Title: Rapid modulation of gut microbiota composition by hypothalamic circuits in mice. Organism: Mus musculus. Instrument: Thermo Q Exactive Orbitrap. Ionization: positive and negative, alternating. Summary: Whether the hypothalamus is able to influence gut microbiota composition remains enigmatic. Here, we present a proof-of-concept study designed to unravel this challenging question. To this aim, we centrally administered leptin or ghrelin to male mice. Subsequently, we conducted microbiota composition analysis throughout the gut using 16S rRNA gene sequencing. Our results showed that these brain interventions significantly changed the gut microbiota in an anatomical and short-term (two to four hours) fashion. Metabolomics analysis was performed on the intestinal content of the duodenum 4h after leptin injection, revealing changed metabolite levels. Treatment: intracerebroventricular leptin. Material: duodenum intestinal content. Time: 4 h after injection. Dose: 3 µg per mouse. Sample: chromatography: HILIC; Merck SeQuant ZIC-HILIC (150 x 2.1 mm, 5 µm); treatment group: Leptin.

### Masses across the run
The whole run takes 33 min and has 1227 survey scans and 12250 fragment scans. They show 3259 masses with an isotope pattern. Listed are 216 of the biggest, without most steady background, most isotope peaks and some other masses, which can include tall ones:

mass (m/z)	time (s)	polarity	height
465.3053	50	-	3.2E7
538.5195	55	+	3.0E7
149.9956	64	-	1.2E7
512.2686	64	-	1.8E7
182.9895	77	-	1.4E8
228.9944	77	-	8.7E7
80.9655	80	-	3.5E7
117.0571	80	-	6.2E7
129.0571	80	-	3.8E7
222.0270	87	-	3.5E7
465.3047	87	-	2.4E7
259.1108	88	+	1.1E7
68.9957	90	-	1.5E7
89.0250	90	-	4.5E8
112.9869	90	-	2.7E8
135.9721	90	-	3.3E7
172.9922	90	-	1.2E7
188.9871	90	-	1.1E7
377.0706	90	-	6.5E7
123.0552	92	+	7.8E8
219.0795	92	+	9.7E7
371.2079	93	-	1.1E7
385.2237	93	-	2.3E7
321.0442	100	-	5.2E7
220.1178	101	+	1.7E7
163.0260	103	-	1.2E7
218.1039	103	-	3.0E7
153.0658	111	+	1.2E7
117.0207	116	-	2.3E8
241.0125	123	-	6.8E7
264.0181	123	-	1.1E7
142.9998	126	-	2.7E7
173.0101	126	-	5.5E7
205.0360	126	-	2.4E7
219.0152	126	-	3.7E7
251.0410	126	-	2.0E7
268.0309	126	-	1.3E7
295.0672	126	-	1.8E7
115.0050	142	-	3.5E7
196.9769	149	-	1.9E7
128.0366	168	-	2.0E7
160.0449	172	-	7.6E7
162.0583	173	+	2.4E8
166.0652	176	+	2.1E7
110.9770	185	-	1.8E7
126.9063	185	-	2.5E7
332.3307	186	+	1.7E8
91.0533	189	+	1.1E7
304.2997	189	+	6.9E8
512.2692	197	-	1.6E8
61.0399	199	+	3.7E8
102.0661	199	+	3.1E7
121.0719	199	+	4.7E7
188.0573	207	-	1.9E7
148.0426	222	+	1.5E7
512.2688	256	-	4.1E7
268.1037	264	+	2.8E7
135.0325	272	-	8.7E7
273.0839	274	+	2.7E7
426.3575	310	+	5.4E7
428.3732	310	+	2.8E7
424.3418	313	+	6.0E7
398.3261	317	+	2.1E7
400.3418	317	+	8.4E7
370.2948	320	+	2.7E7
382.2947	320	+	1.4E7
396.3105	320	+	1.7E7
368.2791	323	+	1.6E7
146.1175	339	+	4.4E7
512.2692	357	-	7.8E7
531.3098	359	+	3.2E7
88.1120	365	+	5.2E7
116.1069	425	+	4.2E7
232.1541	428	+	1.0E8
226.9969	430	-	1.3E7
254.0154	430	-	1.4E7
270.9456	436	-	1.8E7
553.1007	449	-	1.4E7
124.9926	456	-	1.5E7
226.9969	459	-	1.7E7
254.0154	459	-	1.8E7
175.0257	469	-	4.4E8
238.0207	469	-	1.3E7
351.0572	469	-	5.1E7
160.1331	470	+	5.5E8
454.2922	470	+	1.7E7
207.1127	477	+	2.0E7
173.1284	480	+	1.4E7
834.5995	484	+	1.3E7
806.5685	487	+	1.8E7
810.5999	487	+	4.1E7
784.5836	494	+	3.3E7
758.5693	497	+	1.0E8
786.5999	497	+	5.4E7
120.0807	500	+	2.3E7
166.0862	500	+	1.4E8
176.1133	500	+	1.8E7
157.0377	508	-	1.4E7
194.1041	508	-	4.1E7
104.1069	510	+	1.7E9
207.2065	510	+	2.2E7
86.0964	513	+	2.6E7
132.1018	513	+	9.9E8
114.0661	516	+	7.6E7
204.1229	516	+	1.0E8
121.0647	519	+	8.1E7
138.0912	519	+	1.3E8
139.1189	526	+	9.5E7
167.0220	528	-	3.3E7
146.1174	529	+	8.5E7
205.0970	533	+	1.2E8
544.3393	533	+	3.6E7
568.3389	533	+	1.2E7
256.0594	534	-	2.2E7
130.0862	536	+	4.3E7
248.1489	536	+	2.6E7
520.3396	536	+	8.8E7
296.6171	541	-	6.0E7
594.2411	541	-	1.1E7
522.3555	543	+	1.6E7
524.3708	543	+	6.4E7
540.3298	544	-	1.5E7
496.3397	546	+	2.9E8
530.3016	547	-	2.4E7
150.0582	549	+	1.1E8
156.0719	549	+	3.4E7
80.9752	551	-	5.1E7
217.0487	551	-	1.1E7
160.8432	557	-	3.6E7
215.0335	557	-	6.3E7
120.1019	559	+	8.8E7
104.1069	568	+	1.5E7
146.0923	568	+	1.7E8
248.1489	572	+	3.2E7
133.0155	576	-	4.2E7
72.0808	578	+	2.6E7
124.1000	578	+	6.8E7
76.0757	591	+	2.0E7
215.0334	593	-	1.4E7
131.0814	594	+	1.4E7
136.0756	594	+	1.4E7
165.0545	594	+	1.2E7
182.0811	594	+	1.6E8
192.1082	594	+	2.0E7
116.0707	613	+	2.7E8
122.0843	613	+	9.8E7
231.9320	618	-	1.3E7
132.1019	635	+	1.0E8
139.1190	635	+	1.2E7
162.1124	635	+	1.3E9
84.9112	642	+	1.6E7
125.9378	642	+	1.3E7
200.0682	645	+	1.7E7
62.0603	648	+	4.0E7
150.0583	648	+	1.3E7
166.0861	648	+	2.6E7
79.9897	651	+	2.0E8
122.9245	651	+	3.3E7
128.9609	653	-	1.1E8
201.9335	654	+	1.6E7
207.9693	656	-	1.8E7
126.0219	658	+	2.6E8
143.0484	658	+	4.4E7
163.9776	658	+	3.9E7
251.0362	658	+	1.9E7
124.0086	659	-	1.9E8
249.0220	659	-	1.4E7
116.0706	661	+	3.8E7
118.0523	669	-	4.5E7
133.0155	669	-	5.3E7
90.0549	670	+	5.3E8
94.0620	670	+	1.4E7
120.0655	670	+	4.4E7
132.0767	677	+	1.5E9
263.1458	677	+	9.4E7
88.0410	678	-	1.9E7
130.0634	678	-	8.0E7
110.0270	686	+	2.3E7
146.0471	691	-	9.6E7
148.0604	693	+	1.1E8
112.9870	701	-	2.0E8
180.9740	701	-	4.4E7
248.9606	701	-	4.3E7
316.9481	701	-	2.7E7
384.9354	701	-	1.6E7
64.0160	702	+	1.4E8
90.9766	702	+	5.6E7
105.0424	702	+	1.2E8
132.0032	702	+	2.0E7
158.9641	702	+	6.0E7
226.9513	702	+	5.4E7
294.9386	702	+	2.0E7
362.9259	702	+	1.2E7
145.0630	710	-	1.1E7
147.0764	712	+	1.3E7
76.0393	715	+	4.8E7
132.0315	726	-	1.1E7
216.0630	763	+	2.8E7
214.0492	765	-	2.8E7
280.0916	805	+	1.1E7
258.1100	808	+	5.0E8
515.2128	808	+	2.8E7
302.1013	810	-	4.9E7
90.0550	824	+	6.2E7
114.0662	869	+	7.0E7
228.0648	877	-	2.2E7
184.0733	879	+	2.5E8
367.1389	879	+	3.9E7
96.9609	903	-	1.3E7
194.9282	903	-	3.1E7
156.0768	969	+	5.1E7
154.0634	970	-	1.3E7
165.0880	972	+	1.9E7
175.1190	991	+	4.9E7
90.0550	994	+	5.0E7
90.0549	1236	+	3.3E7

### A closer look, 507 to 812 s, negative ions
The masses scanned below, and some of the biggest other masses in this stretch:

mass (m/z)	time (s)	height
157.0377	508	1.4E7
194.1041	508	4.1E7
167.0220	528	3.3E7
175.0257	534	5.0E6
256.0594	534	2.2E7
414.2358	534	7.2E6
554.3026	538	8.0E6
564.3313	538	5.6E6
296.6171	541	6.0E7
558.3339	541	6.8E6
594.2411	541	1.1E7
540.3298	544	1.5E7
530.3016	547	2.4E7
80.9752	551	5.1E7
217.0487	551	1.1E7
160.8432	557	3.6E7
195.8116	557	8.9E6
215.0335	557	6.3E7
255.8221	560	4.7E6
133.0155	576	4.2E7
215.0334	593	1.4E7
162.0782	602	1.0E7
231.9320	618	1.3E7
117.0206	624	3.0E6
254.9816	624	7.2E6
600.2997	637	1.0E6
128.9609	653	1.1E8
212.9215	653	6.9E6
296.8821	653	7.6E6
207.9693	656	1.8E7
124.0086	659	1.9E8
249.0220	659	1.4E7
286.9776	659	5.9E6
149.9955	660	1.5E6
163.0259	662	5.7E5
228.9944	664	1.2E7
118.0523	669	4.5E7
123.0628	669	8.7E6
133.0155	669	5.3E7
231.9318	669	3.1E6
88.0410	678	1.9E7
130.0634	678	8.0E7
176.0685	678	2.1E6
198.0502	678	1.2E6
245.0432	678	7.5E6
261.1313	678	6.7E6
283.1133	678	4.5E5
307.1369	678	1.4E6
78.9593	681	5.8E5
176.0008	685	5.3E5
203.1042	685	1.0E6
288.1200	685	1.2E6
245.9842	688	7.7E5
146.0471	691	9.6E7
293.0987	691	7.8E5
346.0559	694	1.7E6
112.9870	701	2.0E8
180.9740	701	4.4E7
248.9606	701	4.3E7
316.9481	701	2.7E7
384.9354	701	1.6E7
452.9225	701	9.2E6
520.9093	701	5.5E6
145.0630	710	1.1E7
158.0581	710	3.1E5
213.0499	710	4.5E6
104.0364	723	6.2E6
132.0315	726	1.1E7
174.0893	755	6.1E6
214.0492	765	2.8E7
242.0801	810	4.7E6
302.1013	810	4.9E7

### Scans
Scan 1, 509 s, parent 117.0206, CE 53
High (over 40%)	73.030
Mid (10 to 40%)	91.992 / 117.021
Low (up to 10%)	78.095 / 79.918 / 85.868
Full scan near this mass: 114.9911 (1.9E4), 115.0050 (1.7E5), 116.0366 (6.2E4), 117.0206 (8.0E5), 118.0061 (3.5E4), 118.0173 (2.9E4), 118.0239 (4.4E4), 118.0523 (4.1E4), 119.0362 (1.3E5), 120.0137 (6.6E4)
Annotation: Ion formula C5HN4-; adduct and structure open. Another ion of the same compound would help confirm this.

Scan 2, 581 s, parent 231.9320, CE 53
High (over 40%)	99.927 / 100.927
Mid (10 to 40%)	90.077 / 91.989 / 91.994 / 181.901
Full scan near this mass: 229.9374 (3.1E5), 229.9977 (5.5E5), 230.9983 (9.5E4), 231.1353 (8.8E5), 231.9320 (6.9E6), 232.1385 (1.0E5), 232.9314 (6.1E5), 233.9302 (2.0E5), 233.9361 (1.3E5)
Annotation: Reads as inorganic or metal-containing ion. Confidence 0.80.

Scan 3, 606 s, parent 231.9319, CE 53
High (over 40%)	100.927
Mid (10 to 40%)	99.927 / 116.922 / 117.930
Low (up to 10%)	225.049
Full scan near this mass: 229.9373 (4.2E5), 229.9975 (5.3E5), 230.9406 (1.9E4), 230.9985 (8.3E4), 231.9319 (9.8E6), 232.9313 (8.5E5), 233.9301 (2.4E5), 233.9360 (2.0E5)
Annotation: Reads as inorganic or metal-containing ion. Confidence 0.80.

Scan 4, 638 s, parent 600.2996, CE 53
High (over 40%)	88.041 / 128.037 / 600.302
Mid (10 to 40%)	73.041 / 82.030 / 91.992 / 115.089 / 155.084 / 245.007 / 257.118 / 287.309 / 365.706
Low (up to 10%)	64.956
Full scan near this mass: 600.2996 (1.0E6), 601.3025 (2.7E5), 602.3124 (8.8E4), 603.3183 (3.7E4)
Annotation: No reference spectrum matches. Formula: undetermined. Small ions: 88.041 C3H6NO2-, 82.030 C4H4NO-, 73.041 C2H5N2O-.

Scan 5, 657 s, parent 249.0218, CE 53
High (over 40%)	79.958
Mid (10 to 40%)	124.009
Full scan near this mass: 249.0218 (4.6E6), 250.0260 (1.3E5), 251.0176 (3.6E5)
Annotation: Ion formula C4H13N2O6S2-; adduct and structure open. Confidence 0.95.

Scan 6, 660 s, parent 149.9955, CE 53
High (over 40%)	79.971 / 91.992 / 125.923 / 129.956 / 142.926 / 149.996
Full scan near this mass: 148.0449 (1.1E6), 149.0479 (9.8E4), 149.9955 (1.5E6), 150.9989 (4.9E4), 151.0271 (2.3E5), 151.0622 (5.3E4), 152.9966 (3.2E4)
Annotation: Reads as inorganic or metal-containing ion. Confidence 0.65.

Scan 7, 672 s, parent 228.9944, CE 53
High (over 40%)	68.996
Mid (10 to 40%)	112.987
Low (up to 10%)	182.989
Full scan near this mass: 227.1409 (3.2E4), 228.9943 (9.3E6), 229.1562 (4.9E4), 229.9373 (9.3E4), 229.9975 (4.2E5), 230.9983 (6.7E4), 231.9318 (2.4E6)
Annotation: Tentative composition C4H3F6O4-. Confidence 0.84.
Peak assignments:
- 68.996 CF3-
- 182.989 C3HF6O2- (CH2O2 lost)

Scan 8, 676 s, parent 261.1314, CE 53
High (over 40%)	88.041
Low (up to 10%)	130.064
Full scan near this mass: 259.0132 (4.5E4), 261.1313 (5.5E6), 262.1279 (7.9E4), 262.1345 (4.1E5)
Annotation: Tentative composition C8H17N6O4-. Confidence 0.81. Likely class: Carboxylic acids and derivatives.
Peak assignments:
- 88.041 C3H6NO2-

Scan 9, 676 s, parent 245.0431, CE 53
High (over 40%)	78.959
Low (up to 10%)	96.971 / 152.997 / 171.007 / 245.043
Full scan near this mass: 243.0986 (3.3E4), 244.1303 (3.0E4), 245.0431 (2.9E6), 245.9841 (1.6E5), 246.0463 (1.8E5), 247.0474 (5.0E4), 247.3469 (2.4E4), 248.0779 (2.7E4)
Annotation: Tentatively glycero-3-phospho-(1'-glycerol), O=P(O)(OCC(O)CO)OCC(O)CO (C6H15O8P, [M-H]-). Confidence 0.57.
Peak assignments:
- 78.959 O3P-
- 96.971 H2O4P-
- 152.997 C3H6O5P- (C3H8O3 lost)
- 171.007 C3H8O6P- (C3H6O2 lost)
- 245.043 C6H14O8P- precursor
Ranked candidates for C6H15O8P [M-H]-:
- 0.57 glycero-3-phospho-(1'-glycerol), O=P(O)(OCC(O)CO)OCC(O)CO
- 0.08 bis(1,3-dihydroxypropan-2-yl) hydrogen phosphate, O=P(O)(OC(CO)CO)OC(CO)CO
- 0.35 other

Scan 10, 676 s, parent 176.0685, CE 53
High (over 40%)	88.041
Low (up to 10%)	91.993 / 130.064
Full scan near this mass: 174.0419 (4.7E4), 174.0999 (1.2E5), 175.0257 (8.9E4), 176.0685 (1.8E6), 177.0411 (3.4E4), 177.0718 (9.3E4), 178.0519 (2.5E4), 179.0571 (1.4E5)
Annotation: Tentative composition C5H10N3O4-. Confidence 0.81.
Peak assignments:
- 88.041 C3H6NO2- (C2H4N2O2 lost)

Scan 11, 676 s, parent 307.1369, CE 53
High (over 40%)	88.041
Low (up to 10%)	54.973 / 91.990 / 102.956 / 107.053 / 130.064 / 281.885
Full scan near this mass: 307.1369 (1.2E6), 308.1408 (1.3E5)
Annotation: Elutes with scan 8, and the two masses fit one molecule, C8H18N6O4, as [M-H]- there and [M+HCOO]- here. So this ion is probably C9H19N6O6-.
Peak assignments:
- 88.041 C3H6NO2-

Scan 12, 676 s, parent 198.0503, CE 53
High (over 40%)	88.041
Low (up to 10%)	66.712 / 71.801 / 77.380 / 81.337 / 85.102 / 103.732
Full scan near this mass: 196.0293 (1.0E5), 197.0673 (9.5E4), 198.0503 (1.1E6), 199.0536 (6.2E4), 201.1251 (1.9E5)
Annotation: Elutes with scan 10, and the two masses fit one molecule, C4H9N3O2, as [M+HCOO]- there and [M-H+HCOONa]- here. The ion is then C5H9N3NaO4-.
Peak assignments:
- 88.041 C3H6NO2-

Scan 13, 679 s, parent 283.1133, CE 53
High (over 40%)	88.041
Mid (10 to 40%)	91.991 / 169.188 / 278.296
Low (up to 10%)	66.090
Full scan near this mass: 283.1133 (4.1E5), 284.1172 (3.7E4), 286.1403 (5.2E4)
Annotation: Comes out with scan 8, and the two masses fit one molecule, C8H18N6O4, as [M-H]- there and [M+Na-2H]- here. That would make the ion C8H16N6NaO4-.
Peak assignments:
- 88.041 C3H6NO2-

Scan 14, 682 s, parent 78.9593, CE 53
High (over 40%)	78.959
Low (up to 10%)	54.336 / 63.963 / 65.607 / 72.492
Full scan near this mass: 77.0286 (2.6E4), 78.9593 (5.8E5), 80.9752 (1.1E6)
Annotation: Appears at about the same time as scan 9, which has this ion among its fragments, so it may be a piece formed before the scan. From this scan alone: Tentative composition O3P-. Possibly formed in the source.

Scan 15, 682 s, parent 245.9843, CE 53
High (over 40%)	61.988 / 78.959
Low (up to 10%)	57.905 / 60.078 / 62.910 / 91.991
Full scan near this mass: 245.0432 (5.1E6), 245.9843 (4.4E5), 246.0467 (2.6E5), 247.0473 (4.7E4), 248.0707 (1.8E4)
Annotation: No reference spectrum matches. Ranked ion formulas (unconfirmed): C4H9NO7PS- 0.84.

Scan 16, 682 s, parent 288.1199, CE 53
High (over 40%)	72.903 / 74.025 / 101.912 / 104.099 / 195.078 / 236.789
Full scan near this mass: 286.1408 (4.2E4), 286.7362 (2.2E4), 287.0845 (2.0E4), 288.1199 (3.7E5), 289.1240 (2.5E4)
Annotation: Tentative composition C11H18N3O6-. This scan alone may not settle the call. Some main peaks are unassigned, so the spectrum may be mixed.

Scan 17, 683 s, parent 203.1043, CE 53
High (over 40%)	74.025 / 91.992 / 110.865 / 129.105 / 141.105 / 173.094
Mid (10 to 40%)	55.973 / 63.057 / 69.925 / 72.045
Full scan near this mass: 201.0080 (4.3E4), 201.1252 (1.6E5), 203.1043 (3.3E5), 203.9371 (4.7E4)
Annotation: Likely formula C8H16N2O4 ([M-H]-, ion C8H15N2O4-).

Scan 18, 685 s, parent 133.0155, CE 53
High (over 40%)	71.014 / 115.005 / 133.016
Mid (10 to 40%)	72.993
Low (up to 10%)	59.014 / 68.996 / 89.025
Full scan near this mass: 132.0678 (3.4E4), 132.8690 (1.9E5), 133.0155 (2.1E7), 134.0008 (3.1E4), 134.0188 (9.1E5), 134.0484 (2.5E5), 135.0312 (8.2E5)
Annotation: Tentative composition C5HN4O-. This scan alone may not settle the call.

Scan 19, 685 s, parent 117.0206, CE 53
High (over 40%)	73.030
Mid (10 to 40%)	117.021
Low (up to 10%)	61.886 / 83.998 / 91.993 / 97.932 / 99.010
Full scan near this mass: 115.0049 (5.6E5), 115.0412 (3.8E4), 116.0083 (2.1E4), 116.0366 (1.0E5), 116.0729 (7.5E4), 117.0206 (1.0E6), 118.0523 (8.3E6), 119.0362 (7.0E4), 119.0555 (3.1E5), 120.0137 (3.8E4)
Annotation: Tentative composition C5HN4-. Another ion of the same compound would help confirm this.

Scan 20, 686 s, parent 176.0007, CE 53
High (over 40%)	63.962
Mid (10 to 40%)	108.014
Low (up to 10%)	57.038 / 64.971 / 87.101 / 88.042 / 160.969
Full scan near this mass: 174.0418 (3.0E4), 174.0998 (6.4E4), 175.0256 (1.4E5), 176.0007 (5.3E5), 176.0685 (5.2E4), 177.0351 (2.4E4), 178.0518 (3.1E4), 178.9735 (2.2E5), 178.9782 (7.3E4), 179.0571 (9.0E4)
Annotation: Reads as inorganic or metal-containing ion. Confidence 0.80.

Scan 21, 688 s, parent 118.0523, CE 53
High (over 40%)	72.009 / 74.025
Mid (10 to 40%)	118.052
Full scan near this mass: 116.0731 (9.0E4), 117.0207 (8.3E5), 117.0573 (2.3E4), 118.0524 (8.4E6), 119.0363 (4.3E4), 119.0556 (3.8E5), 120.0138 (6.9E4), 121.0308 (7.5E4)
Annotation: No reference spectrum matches. Formula: undetermined. Small ions: 74.025 C2H4NO2-, 72.009 C2H2NO2-.

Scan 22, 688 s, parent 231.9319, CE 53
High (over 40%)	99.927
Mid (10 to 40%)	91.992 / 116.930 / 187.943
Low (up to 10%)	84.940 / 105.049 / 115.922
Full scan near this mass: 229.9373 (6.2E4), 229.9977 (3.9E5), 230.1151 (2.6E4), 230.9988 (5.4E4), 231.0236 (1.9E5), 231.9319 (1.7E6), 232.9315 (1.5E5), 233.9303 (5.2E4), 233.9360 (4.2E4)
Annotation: Reads as inorganic or metal-containing ion. Confidence 0.80.

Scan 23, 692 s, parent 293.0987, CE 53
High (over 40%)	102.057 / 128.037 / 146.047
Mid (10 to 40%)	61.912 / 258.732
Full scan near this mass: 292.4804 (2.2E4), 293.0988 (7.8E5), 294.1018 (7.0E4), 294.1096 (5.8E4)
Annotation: Tentative composition C10H17N2O8-. Another ion of the same compound would help confirm this.

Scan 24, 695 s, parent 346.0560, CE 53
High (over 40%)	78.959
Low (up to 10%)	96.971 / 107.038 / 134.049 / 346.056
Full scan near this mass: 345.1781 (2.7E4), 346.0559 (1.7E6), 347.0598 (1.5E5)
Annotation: Putatively adenosine 5'-monophosphate (C10H14N5O7P, [M-H]-): Nc1ncnc2c1ncn2C1OC(COP(=O)(O)O)C(O)C1O.
Peak assignments:
- 78.959 O3P- metaphosphate
- 96.971 H2O4P- dihydrogen phosphate
- 346.056 C10H13N5O7P- precursor

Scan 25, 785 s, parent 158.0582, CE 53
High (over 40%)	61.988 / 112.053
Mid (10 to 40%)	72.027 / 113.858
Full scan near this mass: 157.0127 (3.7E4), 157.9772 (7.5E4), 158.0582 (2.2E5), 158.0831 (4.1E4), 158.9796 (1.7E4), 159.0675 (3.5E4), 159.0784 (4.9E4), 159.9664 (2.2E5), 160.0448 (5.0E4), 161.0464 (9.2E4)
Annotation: Tentative composition C3H13NO4P-. This scan alone may not settle the call.

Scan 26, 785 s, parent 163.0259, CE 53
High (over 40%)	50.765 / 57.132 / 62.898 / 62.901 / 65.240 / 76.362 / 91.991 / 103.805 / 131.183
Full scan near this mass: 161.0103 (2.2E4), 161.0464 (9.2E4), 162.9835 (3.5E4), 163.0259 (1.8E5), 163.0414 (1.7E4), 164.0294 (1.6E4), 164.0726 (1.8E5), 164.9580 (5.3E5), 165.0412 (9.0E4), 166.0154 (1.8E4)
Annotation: Tentative composition C6H3N4O2-. Some main peaks are unassigned, so the spectrum may be mixed.

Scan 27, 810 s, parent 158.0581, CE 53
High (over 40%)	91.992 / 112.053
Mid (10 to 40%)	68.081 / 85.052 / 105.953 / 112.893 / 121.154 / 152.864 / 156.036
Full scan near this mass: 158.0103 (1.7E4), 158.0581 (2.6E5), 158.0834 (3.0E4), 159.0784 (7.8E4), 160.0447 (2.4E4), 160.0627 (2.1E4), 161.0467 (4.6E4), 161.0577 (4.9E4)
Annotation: Tentative composition C3H13NO4P-. This scan alone may not settle the call. Some main peaks are unassigned, so the spectrum may be mixed.

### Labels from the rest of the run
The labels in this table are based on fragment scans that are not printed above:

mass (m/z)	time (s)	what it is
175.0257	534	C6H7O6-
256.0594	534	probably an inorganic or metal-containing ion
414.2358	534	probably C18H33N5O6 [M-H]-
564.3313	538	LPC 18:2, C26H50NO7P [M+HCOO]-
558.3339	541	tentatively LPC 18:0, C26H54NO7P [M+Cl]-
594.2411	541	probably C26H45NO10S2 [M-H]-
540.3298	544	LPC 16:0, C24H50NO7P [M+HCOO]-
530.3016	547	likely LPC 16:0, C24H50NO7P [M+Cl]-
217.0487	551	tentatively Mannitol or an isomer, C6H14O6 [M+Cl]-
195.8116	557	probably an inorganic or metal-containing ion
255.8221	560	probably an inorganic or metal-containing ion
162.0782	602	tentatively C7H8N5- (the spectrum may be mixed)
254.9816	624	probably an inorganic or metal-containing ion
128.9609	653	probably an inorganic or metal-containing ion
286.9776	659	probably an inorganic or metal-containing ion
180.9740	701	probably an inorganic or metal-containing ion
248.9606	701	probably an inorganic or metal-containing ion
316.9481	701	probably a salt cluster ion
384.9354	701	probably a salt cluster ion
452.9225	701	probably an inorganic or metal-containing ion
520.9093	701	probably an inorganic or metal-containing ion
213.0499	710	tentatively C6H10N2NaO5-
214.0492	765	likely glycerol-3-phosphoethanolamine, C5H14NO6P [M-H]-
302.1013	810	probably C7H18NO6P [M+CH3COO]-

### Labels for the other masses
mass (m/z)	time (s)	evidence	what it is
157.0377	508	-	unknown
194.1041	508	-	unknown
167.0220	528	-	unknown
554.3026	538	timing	probably [M+Cl]- of the molecule that gives 564.3313 (LPC 18:2)
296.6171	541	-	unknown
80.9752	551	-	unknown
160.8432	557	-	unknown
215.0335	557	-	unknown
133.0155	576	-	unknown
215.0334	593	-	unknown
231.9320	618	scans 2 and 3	probably an inorganic or metal-containing ion
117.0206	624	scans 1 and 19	probably C5HN4-
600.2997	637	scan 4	unknown
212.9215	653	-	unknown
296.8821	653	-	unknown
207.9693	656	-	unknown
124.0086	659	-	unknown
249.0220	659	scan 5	C4H13N2O6S2-
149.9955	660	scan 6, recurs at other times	probably an inorganic or metal-containing ion (perhaps background, or a peak's tail)
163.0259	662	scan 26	tentatively C6H3N4O2- (the spectrum may be mixed)
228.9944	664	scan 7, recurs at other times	tentatively C4H3F6O4- (perhaps background, or a peak's tail)
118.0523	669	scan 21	unknown
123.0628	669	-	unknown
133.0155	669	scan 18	tentatively C5HN4O-
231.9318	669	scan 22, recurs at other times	probably an inorganic or metal-containing ion (perhaps background, or a peak's tail)
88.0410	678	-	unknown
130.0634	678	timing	probably [M-H]- of the molecule that gives 176.0685 (tentatively C4H9N3O2)
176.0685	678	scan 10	tentatively C5H10N3O4-, which with 130.0634 and 198.0502 fits [M+HCOO]- of C4H9N3O2
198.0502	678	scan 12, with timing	probably [M-H+HCOONa]- of the molecule that gives 176.0685 (tentatively C4H9N3O2)
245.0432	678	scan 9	tentatively glycero-3-phospho-(1'-glycerol), C6H15O8P [M-H]-
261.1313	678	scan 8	tentatively C8H17N6O4-, which with 307.1369 and 283.1133 fits [M-H]- of C8H18N6O4
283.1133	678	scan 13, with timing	probably [M+Na-2H]- of the molecule that gives 261.1313 (tentatively C8H18N6O4)
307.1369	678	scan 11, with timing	probably [M+HCOO]- of the molecule that gives 261.1313 (tentatively C8H18N6O4)
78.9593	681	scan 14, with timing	O3P-, probably an in-source fragment of the molecule that gives 245.0432 (tentatively glycero-3-phospho-(1'-glycerol))
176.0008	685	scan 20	probably an inorganic or metal-containing ion
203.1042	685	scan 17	probably C8H16N2O4 [M-H]-
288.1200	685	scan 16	tentatively C11H18N3O6- (the spectrum may be mixed)
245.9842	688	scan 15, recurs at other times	unknown (perhaps background, or a peak's tail)
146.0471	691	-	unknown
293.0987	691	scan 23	tentatively C10H17N2O8-
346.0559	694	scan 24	putatively adenosine 5'-monophosphate, C10H14N5O7P [M-H]-
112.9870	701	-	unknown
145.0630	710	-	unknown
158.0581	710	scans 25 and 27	tentatively C3H13NO4P-
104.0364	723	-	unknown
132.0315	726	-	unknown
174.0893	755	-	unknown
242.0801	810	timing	probably [M-H]- of the molecule that gives 302.1013 (C7H18NO6P)

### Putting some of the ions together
- At 538 s, 2 masses probably come from one molecule, LPC 18:2 (C26H50NO7P): 564.3313 [M+HCOO]- and 554.3026 [M+Cl]-.
- At 678 s, 2 masses probably come from one molecule, tentatively glycero-3-phospho-(1'-glycerol) (C6H15O8P): 245.0432 [M-H]- and 78.9593 fragment.
- At 678 s, 3 masses probably come from one molecule, C8H18N6O4: 261.1313 [M-H]-, 307.1369 [M+HCOO]- and 283.1133 [M+Na-2H]-.
- At 678 s, 3 masses probably come from one molecule, C4H9N3O2: 176.0685 [M+HCOO]-, 130.0634 [M-H]- and 198.0502 [M-H+HCOONa]-.
- At 810 s, 2 masses probably come from one molecule, C7H18NO6P: 302.1013 [M+CH3COO]- and 242.0801 [M-H]-.